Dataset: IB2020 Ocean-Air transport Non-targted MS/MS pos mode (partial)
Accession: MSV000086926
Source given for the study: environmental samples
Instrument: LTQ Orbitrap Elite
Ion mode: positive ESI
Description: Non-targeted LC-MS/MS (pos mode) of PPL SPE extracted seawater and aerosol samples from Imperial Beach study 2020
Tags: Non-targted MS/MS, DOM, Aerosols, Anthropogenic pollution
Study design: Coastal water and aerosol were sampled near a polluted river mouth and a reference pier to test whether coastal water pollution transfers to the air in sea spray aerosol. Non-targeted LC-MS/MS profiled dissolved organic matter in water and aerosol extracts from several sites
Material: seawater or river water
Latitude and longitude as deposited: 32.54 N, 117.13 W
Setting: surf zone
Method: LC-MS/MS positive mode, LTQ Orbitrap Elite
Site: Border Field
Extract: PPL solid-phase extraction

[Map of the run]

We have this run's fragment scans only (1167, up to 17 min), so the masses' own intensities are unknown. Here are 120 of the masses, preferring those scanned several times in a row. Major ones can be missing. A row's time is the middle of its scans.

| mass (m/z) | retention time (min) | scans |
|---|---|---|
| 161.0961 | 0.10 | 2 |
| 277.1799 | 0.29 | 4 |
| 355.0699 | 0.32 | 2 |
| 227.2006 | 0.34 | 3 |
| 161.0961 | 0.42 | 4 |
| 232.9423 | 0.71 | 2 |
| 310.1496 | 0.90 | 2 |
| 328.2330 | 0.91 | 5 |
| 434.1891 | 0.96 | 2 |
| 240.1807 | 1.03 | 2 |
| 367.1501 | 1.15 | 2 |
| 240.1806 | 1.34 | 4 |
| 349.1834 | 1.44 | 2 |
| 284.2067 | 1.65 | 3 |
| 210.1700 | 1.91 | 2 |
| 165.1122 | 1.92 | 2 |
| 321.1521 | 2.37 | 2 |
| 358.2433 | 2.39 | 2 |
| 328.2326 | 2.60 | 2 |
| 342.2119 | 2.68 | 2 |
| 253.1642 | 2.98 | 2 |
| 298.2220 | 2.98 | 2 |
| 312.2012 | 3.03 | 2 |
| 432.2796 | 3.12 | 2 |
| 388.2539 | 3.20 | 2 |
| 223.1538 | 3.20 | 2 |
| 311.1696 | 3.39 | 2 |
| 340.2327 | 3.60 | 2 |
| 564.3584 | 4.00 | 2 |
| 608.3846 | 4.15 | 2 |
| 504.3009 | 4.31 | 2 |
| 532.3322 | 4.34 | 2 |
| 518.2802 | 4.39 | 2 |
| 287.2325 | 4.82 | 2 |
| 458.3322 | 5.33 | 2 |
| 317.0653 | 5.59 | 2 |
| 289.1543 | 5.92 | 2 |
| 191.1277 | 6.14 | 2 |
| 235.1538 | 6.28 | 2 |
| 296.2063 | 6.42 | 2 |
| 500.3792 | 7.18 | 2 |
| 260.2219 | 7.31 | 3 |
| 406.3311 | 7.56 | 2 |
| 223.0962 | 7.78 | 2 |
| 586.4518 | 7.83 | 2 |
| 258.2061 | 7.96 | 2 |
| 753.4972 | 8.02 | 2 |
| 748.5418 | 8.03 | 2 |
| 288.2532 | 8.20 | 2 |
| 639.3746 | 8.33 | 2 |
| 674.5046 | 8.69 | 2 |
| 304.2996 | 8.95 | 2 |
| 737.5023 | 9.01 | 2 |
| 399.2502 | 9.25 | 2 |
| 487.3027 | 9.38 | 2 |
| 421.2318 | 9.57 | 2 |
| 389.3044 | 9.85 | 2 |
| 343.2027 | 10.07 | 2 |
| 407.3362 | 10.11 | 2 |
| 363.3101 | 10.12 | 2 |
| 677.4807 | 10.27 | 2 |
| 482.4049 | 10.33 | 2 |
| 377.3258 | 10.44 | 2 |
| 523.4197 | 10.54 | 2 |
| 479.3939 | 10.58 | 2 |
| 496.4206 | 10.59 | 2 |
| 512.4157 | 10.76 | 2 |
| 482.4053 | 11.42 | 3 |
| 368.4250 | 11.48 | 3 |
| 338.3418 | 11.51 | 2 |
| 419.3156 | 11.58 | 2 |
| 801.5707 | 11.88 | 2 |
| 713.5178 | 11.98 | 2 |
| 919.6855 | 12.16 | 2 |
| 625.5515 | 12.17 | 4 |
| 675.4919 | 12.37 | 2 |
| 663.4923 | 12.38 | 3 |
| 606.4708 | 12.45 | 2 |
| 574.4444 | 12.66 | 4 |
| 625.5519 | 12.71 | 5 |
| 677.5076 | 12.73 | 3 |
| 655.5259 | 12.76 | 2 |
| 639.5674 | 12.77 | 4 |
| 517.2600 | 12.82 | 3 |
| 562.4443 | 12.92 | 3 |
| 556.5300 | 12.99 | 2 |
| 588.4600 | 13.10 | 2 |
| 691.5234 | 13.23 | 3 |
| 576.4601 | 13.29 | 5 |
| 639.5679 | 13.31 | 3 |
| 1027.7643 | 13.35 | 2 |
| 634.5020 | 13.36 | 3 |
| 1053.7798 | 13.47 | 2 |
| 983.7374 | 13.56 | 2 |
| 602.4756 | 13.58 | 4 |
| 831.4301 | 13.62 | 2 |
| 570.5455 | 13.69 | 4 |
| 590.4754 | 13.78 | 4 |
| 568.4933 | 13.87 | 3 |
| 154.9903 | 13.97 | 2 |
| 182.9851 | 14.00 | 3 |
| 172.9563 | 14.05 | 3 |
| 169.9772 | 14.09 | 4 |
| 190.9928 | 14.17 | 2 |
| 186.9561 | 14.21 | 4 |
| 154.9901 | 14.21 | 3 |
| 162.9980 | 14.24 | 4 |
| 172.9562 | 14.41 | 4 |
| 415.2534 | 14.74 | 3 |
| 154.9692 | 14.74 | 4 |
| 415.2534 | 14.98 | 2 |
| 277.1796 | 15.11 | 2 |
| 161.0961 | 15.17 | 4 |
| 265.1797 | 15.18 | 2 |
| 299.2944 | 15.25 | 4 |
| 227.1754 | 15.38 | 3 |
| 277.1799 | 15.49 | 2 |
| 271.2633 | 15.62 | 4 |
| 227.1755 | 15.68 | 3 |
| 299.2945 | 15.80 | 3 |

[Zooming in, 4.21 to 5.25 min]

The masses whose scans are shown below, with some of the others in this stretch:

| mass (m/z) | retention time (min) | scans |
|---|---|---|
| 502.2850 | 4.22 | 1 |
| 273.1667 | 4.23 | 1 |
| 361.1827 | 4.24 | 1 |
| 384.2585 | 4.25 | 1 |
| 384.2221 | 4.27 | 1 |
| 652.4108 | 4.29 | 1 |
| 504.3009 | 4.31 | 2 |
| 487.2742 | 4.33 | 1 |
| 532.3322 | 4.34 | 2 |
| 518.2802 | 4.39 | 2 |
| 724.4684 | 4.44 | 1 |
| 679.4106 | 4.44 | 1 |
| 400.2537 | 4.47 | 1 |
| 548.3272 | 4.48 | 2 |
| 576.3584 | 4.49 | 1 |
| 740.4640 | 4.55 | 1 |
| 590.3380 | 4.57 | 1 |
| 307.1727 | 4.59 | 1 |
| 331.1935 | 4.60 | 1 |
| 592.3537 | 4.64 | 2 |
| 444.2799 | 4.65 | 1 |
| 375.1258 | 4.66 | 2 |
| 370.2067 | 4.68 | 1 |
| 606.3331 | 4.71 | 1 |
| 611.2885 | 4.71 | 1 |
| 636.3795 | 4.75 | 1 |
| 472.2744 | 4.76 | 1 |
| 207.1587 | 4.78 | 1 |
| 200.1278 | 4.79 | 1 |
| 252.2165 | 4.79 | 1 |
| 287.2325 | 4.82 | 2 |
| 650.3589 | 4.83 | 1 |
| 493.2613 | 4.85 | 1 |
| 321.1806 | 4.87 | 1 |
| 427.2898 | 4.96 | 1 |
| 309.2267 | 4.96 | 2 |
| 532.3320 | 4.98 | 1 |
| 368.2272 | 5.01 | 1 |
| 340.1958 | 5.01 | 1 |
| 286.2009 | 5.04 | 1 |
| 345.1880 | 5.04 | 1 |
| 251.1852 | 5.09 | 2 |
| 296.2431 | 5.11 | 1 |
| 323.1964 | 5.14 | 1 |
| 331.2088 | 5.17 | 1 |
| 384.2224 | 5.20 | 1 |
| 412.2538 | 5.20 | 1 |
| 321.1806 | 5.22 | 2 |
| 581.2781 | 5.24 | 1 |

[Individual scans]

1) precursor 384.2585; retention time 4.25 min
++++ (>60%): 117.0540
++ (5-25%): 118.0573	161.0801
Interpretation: Likely formula C17H34O8 ([M+NH4]+, ion C17H38NO8+). Confidence 0.99. Likely class: Carboxylic acids and derivatives.
Fragment ions: 117.0540: C5H9O3+ | 161.0801: C7H13O4+

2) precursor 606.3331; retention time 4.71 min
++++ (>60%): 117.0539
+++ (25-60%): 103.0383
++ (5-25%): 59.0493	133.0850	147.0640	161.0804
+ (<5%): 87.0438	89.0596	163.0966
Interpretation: [M+NH4]+ of C25H48O15, probably COC(=O)COCCOCCOCCOCCOCCOCCOCCOCCOCCOCCOCC(=O)O. Confidence 0.71. Likely class: Carboxylic acids and derivatives.
Fragment ions: 59.0493: C3H7O+ | 87.0438: C4H7O2+ | 89.0596: C4H9O2+ | 103.0383: C4H7O3+ | 117.0539: C5H9O3+ from *CCOCC(=O)OC | 133.0850: C6H13O3+ | 147.0640: C6H11O4+ | 161.0804: C7H13O4+ from *CCOCCOCC(=O)OC | 163.0966: C7H15O4+ from *CCOCCOCC(=O)OC
Candidates for C25H48O15 [M+NH4]+, with the chance of each: COC(=O)COCCOCCOCCOCCOCCOCCOCCOCCOCCOCCOCC(=O)O, p=0.71 | not listed, p=0.29

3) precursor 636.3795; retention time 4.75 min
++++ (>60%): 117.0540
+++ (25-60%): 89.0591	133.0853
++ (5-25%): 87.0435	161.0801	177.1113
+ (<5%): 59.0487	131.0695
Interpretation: [M+NH4]+ of C27H54O15, probably COC(=O)COCCOCCOCCOCCOCCOCCOCCOCCOCCOCCOCCOCCO. Confidence 0.74. Likely class: Carboxylic acids and derivatives.
Fragment ions: 59.0487: C3H7O+ | 87.0435: C4H7O2+ | 89.0591: C4H9O2+ from *CCOCCO | 117.0540: C5H9O3+ | 131.0695: C6H11O3+ | 133.0853: C6H13O3+ from *CCOCCOCCO | 161.0801: C7H13O4+ | 177.1113: C8H17O4+ from *CCOCCOCCOCCO
Candidates for C27H54O15 [M+NH4]+, with the chance of each: COC(=O)COCCOCCOCCOCCOCCOCCOCCOCCOCCOCCOCCOCCO, p=0.74 | O=C(O)CCOCCOCCOCCOCCOCCOCCOCCOCCOCCOCCOCCOCCO, p=0.06 | not listed, p=0.20

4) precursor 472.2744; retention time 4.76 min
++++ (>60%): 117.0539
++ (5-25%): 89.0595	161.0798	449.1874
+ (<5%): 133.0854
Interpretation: Ion formula probably C20H42NO11+. A better scan would help confirm this. Confidence 0.69.
Fragment ions: 89.0595: C4H9O2+ | 117.0539: C5H9O3+ | 133.0854: C6H13O3+ | 161.0798: C7H13O4+
Candidates for C20H38O11 [M+NH4]+, with the chance of each: COCC(OC)C(OC1OC(COC)C(OC)C(OC)C1OC)C(OC)C(C=O)OC, p=0.10 | CCOC1OC(OC)C(OC)C(OC)C1OC1OC(COC)C(OC)C(OC)C1OC, p=0.05 | COCC(=O)C(OC1OC(COC)C(OC)C(OC)C1OC)C(OC)C(COC)OC, p=0.03 | Methyl cellulose, COCC1OC(OC2C(COC)OC(OC)C(OC)C2OC)C(OC)C(OC)C1OC, p=0.03 | not listed, p=0.79

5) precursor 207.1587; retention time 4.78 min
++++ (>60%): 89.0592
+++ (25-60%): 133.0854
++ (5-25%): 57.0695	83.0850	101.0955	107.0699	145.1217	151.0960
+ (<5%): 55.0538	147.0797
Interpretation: Tentatively Triethylene glycol monobutyl ether, CCCCOCCOCCOCCO (C10H22O4, [M+H]+). Confidence 0.64.
Fragment ions: 55.0538: C4H7+ | 57.0695: C4H9+ | 83.0850: C6H11+ | 89.0592: C4H9O2+ | 101.0955: C6H13O+ | 107.0699: C4H11O3+ | 133.0854: C6H13O3+ (loss of C4H10O) | 145.1217: C8H17O2+ (loss of C2H6O2) | 151.0960: C6H15O4+ (loss of C4H8)
Candidates for C10H22O4 [M+H]+, with the chance of each: Triethylene glycol monobutyl ether, CCCCOCCOCCOCCO, p=0.64 | not listed, p=0.36

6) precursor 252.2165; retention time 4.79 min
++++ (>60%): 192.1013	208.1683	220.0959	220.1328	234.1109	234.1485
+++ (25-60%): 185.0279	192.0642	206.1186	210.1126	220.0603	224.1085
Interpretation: The ion is C12H30NO4+. A better scan would help confirm this.

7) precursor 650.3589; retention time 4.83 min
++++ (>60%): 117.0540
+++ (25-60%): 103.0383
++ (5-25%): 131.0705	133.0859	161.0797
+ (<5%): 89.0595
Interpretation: [M+NH4]+ of C27H52O16, probably COC(=O)COCCOCCOCCOCCOCCOCCOCCOCCOCCOCCOCCOCC(=O)O. Confidence 0.70. Likely class: Carboxylic acids and derivatives.
Fragment ions: 89.0595: C4H9O2+ | 103.0383: C4H7O3+ | 117.0540: C5H9O3+ from *CCOCC(=O)OC | 131.0705: C6H11O3+ | 133.0859: C6H13O3+ | 161.0797: C7H13O4+ from *CCOCCOCC(=O)OC
Candidates for C27H52O16 [M+NH4]+, with the chance of each: COC(=O)COCCOCCOCCOCCOCCOCCOCCOCCOCCOCCOCCOCC(=O)O, p=0.70 | not listed, p=0.30

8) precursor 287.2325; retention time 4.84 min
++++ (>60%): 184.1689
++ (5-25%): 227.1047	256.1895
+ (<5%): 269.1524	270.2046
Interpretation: Ion formula probably C15H31N2O3+. Confidence 0.67. Likely class: Carboxylic acids and derivatives.
Fragment ions: 184.1689: C11H22NO+ | 256.1895: C14H26NO3+ (loss of CH5N) | 270.2046: C15H28NO3+ (loss of NH3)
Candidates for C15H30N2O3 [M+H]+, with the chance of each: carboxymethyl-dimethyl-[3-(octanoylamino)propyl]azanium, CCCCCCCC(=O)NCCC[N+](C)(C)CC(=O)[O-], p=0.49 | not listed, p=0.51

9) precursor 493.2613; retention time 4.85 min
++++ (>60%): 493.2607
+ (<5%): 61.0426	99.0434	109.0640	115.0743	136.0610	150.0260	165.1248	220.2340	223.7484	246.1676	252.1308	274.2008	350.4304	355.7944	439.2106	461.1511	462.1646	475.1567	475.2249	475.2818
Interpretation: Ion formula probably C21H42NaO11+. Another ion of the same compound would help confirm this.

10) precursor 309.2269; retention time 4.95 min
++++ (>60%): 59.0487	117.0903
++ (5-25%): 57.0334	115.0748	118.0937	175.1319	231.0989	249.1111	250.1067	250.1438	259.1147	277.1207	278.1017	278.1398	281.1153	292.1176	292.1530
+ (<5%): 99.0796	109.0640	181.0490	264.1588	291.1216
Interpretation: Likely PPG (5), CC(O)COC(C)COC(C)COC(C)COC(C)CO or a close isomer (C15H32O6, [M+H]+). Confidence 0.75. Likely class: Organooxygen compounds.
Fragment ions: 57.0334: C3H5O+ | 59.0487: C3H7O+ | 99.0796: C6H11O+ | 109.0640: C7H9O+ | 115.0748: C6H11O2+ | 117.0903: C6H13O2+ | 175.1319: C9H19O3+
Candidates for C15H32O6 [M+H]+, with the chance of each: PPG (5), CC(O)COC(C)COC(C)COC(C)COC(C)CO, p=0.43 | CC(O)COC(C)COCC(C)OCC(C)OCC(C)O, p=0.11 | CC(O)COCC(C)OC(C)COCC(C)OC(C)CO, p=0.03 | not listed, p=0.43

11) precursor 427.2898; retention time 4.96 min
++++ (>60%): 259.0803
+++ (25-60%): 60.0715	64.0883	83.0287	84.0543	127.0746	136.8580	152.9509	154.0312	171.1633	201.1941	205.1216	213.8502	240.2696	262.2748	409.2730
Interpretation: The ion is C20H43O9+. A better scan would help confirm this.

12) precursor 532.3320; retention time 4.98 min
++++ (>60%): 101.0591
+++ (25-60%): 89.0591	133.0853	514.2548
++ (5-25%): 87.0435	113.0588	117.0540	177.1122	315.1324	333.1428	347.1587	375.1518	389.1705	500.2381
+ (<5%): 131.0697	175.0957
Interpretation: Tentatively CCOC(=O)CCOCCOCCOCCOCCOCCOCCOCCOCCOCCO (C23H46O12, [M+NH4]+). Confidence 0.64. Likely class: Carboxylic acids and derivatives.
Fragment ions: 87.0435: C4H7O2+ | 89.0591: C4H9O2+ | 101.0591: C5H9O2+ | 113.0588: C6H9O2+ | 117.0540: C5H9O3+ | 131.0697: C6H11O3+ | 133.0853: C6H13O3+ | 175.0957: C8H15O4+ | 177.1122: C8H17O4+
Candidates for C23H46O12 [M+NH4]+, with the chance of each: CCOC(=O)CCOCCOCCOCCOCCOCCOCCOCCOCCOCCO, p=0.64 | OCCOCCOCCOCCOCCOCCOCCOCCOCCOCCOCC1CO1, p=0.03 | not listed, p=0.33

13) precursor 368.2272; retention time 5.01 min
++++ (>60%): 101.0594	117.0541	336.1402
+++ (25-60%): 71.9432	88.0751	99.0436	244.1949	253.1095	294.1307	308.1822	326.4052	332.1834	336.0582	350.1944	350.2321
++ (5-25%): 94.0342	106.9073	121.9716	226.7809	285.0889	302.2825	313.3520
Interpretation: Low-mass fragments fit 117.0541 C5H9O3+, 101.0594 C5H9O2+, 99.0436 C5H7O2+, 88.0751 C4H10NO+. No formula scored well. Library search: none.

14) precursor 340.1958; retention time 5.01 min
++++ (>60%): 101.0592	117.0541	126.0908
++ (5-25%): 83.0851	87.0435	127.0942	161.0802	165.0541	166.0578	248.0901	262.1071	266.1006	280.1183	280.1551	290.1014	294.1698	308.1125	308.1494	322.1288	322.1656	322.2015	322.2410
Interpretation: Ion formula probably C14H30NO8+. Another ion of the same compound would help confirm this. Confidence 0.67.
Fragment ions: 83.0851: C6H11+ | 87.0435: C4H7O2+ | 101.0592: C5H9O2+ | 117.0541: C5H9O3+ | 161.0802: C7H13O4+ | 165.0541: C9H9O3+

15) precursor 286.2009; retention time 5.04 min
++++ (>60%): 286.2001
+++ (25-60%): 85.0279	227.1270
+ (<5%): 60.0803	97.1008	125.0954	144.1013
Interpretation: Lipid: CAR 8:1 (C15H27NO4, [M+H]+). The chain is known only by its carbons and double bonds.
Fragment ions: 60.0803: C3H10N+ | 85.0279: C4H5O2+ | 97.1008: C7H13+ | 125.0954: C8H13O+ | 144.1013: C7H14NO2+ | 227.1270: C12H19O4+ (loss of C3H9N) | 286.2001: C15H28NO4+ precursor

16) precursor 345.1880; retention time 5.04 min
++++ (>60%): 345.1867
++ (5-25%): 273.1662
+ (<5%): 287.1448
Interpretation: Ion formula probably C15H30NaO7+. Confidence 0.52.
Fragment ions: 273.1662: C12H26NaO5+ (loss of C3H4O2) | 287.1448: C12H24NaO6+ (loss of C3H6O) | 345.1867: C15H30NaO7+ precursor

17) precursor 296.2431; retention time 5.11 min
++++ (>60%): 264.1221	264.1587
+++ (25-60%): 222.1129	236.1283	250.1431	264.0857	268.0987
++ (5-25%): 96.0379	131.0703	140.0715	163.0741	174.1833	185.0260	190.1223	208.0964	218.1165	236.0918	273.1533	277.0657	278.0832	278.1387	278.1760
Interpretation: The ion is C14H34NO5+. A better scan would help confirm this.

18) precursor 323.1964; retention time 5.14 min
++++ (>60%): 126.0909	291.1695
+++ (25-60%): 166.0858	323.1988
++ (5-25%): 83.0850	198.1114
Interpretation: Precursor loses CH4O to 291.1695. Tentative formulas, best first: C17H27N2O4+ 0.68. If C17H27N2O4+: fragment formulas: 291.1695 C16H23N2O3+, 198.1114 C10H16NO3+, 166.0858 C9H12NO2+, 126.0909 C7H12NO+, 83.0850 C6H11+. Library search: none.

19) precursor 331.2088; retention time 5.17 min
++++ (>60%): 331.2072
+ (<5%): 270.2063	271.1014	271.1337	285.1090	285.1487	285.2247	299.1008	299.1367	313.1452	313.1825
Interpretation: The ion is C15H32NaO6+. Another ion of the same compound would help confirm this.

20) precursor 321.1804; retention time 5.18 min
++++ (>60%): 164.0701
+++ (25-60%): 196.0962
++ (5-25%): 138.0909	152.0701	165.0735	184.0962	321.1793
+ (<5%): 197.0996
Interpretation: The ion is C17H25N2O4+. A better scan would help confirm this. Confidence 0.93.
Fragment ions: 138.0909: C8H12NO+ | 152.0701: C8H10NO2+ | 164.0701: C9H10NO2+ | 184.0962: C9H14NO3+ | 196.0962: C10H14NO3+ | 321.1793: C17H25N2O4+ precursor

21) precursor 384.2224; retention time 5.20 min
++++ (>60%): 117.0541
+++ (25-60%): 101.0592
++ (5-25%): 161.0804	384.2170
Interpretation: Likely formula C16H30O9 ([M+NH4]+, ion C16H34NO9+). Confidence 0.94.
Fragment ions: 101.0592: C5H9O2+ | 117.0541: C5H9O3+ | 161.0804: C7H13O4+ | 384.2170: C16H34NO9+ precursor
Candidates for C16H30O9 [M+NH4]+, with the chance of each: CCOC(=O)CCOCCOCCOCCOCCOCC(=O)OC, p=0.10 | COC(=O)COCCOCCOCCOCCOCCOCC(C)=O (in silico), p=0.05 | not listed, p=0.85

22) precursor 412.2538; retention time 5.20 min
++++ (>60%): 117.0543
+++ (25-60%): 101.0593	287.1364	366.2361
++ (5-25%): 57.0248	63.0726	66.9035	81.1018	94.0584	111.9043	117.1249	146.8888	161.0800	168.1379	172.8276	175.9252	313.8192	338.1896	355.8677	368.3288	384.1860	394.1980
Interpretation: Low-mass fragments fit 168.1379 C10H18NO+, 161.0800 C7H13O4+, 117.0543 C5H9O3+, 101.0593 C5H9O2+. No formula scored well. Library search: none.

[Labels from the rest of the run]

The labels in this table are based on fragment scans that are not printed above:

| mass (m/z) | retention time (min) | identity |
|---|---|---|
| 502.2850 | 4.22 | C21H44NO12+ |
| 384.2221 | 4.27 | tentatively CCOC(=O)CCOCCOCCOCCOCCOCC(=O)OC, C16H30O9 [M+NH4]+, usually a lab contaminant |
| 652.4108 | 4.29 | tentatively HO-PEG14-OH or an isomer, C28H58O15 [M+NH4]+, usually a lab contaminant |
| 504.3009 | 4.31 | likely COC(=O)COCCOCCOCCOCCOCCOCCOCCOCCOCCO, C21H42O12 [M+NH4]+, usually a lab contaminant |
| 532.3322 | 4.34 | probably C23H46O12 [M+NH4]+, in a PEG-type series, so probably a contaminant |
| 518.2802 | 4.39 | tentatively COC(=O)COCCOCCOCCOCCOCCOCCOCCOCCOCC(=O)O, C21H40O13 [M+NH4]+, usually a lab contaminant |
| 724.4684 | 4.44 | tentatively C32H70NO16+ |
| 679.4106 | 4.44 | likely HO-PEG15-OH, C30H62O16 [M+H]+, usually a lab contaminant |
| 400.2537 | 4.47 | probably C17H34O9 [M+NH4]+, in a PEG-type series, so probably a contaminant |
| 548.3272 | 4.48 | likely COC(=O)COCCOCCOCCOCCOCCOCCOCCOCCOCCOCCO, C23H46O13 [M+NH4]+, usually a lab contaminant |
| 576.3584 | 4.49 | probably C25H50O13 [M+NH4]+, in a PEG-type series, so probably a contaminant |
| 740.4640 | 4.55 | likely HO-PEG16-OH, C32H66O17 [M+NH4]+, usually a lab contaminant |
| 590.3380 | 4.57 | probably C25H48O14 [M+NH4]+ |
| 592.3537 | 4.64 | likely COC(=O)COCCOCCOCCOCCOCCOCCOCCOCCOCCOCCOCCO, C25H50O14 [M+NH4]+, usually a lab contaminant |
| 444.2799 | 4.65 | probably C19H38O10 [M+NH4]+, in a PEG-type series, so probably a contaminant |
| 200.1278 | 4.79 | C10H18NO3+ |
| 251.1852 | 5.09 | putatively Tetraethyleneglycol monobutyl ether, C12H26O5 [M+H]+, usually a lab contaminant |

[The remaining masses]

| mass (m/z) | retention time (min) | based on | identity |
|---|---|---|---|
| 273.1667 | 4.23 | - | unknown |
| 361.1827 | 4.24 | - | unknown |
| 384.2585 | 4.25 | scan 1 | probably C17H34O8 [M+NH4]+ |
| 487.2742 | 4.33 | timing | probably [M+H]+ of the molecule that gives 504.3009 (likely COC(=O)COCCOCCOCCOCCOCCOCCOCCOCCOCCO), usually a lab contaminant |
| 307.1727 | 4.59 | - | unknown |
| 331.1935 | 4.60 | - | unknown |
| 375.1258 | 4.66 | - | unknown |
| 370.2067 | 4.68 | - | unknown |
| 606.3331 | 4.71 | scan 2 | likely COC(=O)COCCOCCOCCOCCOCCOCCOCCOCCOCCOCCOCC(=O)O, C25H48O15 [M+NH4]+, usually a lab contaminant |
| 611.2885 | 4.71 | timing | probably [M+Na]+ of the molecule that gives 606.3331 (C25H48O15), usually a lab contaminant |
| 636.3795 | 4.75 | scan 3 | likely COC(=O)COCCOCCOCCOCCOCCOCCOCCOCCOCCOCCOCCOCCO, C27H54O15 [M+NH4]+, usually a lab contaminant |
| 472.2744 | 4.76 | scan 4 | tentatively C20H42NO11+ |
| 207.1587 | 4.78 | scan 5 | tentatively Triethylene glycol monobutyl ether, C10H22O4 [M+H]+, usually a lab contaminant |
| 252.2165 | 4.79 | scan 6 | probably C12H30NO4+ |
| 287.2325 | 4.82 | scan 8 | tentatively C15H31N2O3+ |
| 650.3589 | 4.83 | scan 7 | likely COC(=O)COCCOCCOCCOCCOCCOCCOCCOCCOCCOCCOCCOCC(=O)O, C27H52O16 [M+NH4]+, usually a lab contaminant |
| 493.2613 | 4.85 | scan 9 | tentatively C21H42NaO11+ |
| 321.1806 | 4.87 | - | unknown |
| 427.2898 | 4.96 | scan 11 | probably C20H43O9+ |
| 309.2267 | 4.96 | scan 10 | likely PPG (5) or an isomer, C15H32O6 [M+H]+, usually a lab contaminant |
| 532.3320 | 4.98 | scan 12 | tentatively CCOC(=O)CCOCCOCCOCCOCCOCCOCCOCCOCCOCCO, C23H46O12 [M+NH4]+, usually a lab contaminant |
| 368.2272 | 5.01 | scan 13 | unknown |
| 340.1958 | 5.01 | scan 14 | tentatively C14H30NO8+ |
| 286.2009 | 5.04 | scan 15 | CAR 8:1, C15H27NO4 [M+H]+ |
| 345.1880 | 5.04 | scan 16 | tentatively C15H30NaO7+ |
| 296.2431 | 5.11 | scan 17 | probably C14H34NO5+ |
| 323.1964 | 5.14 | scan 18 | unknown |
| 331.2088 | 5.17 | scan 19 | probably C15H32NaO6+ |
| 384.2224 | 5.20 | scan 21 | probably C16H30O9 [M+NH4]+ |
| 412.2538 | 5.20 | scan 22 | unknown |
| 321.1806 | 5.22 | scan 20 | probably C17H25N2O4+ |
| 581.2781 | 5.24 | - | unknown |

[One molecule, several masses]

- At 4.31 min, 2 masses probably come from one molecule, likely COC(=O)COCCOCCOCCOCCOCCOCCOCCOCCOCCO (C21H42O12), usually a lab contaminant: 504.3009 [M+NH4]+ and 487.2742 [M+H]+.
- At 4.71 min, 2 masses probably come from one molecule, likely COC(=O)COCCOCCOCCOCCOCCOCCOCCOCCOCCOCCOCC(=O)O (C25H48O15), usually a lab contaminant: 606.3331 [M+NH4]+ and 611.2885 [M+Na]+.